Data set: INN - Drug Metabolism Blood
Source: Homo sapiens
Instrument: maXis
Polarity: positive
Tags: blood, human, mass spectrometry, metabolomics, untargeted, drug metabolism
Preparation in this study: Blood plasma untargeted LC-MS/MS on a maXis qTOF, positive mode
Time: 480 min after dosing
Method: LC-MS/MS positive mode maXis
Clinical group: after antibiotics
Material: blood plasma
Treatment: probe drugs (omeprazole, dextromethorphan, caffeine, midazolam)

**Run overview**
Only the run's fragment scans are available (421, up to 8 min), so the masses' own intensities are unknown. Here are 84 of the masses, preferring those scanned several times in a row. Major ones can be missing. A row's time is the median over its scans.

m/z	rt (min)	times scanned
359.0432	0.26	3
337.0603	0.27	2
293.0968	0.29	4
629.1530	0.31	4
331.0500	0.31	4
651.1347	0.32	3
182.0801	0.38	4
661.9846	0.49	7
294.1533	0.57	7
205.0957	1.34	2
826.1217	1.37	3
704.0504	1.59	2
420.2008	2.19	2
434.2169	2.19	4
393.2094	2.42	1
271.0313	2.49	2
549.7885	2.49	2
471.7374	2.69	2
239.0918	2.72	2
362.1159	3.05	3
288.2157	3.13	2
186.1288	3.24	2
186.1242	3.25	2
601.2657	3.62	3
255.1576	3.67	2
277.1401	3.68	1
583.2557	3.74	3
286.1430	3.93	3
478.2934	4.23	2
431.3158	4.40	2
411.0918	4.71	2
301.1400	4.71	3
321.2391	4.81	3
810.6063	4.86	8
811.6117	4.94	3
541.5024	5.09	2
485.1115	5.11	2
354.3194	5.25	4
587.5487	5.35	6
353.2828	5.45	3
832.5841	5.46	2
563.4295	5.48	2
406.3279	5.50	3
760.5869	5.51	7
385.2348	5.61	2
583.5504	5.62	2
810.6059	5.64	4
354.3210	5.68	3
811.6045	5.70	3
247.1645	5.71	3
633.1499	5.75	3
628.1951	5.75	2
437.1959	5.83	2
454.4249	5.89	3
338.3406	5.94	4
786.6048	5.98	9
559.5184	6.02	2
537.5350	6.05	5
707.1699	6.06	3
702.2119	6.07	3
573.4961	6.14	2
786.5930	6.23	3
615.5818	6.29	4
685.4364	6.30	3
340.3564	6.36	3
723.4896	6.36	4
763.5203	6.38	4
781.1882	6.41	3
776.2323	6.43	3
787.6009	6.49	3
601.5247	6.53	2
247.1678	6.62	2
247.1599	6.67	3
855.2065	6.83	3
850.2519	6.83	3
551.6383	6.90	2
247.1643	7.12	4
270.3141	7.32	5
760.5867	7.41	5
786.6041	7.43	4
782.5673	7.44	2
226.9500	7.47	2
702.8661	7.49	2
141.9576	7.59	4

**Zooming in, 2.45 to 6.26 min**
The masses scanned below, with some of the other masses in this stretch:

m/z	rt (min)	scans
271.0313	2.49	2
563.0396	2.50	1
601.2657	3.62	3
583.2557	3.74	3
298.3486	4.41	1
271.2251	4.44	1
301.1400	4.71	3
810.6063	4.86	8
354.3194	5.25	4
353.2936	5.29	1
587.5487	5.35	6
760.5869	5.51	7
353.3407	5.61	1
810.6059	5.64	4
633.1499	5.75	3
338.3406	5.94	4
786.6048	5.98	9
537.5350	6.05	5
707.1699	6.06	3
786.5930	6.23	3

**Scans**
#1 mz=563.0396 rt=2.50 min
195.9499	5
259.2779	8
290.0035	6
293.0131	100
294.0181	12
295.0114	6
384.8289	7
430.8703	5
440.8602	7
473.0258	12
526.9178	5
Candidate ion formulas, none certain: C16H19O22+ 0.10.

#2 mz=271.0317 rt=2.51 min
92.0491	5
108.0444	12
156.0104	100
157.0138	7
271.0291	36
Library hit: sulfamethizole; C9H10N4O2S2; [M+H]+; Cc1nnc(NS(=O)(=O)c2ccc(N)cc2)s1. Class: Benzenoids > Benzene and substituted derivatives.
Fragment ions: 271.0291 precursor | 156.0104 C6H6NO2S+ (*S(=O)(=O)c1ccc(N)cc1) | 108.0444 C6H6NO+ | 92.0491 C6H6N+ (*c1ccc(N)cc1)

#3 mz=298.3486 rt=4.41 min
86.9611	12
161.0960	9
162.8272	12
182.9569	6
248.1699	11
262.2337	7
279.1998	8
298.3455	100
Ion formula probably C20H44N+. This scan alone may not settle the call.

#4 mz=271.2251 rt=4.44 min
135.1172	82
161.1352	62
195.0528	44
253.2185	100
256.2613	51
The ion is C16H31O3+. This scan alone may not settle the call.
Fragment ions: 253.2185 C16H29O2+ loss of H2O | 135.1172 C10H15+

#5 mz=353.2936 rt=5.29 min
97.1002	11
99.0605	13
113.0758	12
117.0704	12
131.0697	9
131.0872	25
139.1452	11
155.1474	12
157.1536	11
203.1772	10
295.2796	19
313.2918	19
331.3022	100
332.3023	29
Low-mass fragments fit 97.1002 C7H13+.

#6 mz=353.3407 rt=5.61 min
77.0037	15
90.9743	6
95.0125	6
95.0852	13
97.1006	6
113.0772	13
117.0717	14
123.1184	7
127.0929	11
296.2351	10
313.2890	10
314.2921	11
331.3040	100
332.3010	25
Low-mass fragments fit 123.1184 C9H15+, 97.1006 C7H13+.

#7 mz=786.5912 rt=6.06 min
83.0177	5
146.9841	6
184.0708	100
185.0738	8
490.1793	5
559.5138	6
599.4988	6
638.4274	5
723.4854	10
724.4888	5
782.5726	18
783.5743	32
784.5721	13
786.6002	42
Ion formula probably C44H85NO8P+. This scan alone may not settle the call.

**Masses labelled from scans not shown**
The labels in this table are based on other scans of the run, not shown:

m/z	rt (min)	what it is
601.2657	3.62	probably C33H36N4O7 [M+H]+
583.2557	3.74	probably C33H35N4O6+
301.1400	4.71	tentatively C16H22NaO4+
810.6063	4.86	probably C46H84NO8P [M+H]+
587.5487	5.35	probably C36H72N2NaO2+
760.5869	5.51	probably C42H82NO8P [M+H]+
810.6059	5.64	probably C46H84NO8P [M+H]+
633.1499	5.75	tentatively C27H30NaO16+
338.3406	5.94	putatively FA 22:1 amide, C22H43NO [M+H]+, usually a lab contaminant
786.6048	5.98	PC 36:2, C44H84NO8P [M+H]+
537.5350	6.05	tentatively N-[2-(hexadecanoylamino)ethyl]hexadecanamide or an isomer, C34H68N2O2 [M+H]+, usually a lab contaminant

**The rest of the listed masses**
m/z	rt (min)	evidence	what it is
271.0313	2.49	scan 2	putatively sulfamethizole, C9H10N4O2S2 [M+H]+, often an added standard
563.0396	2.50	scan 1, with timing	probably [2M+Na]+ of the molecule that gives 271.0313 (putatively sulfamethizole), often an added standard
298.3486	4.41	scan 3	tentatively C20H44N+
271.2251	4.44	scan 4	probably C16H31O3+
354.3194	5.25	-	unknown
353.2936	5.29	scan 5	unknown
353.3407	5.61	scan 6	unknown
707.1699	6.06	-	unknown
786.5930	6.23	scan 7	tentatively C44H85NO8P+

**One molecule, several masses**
- At 2.49 min, 2 masses probably come from one molecule, putatively sulfamethizole (C9H10N4O2S2), often an added standard: 271.0313 [M+H]+ and 563.0396 [2M+Na]+.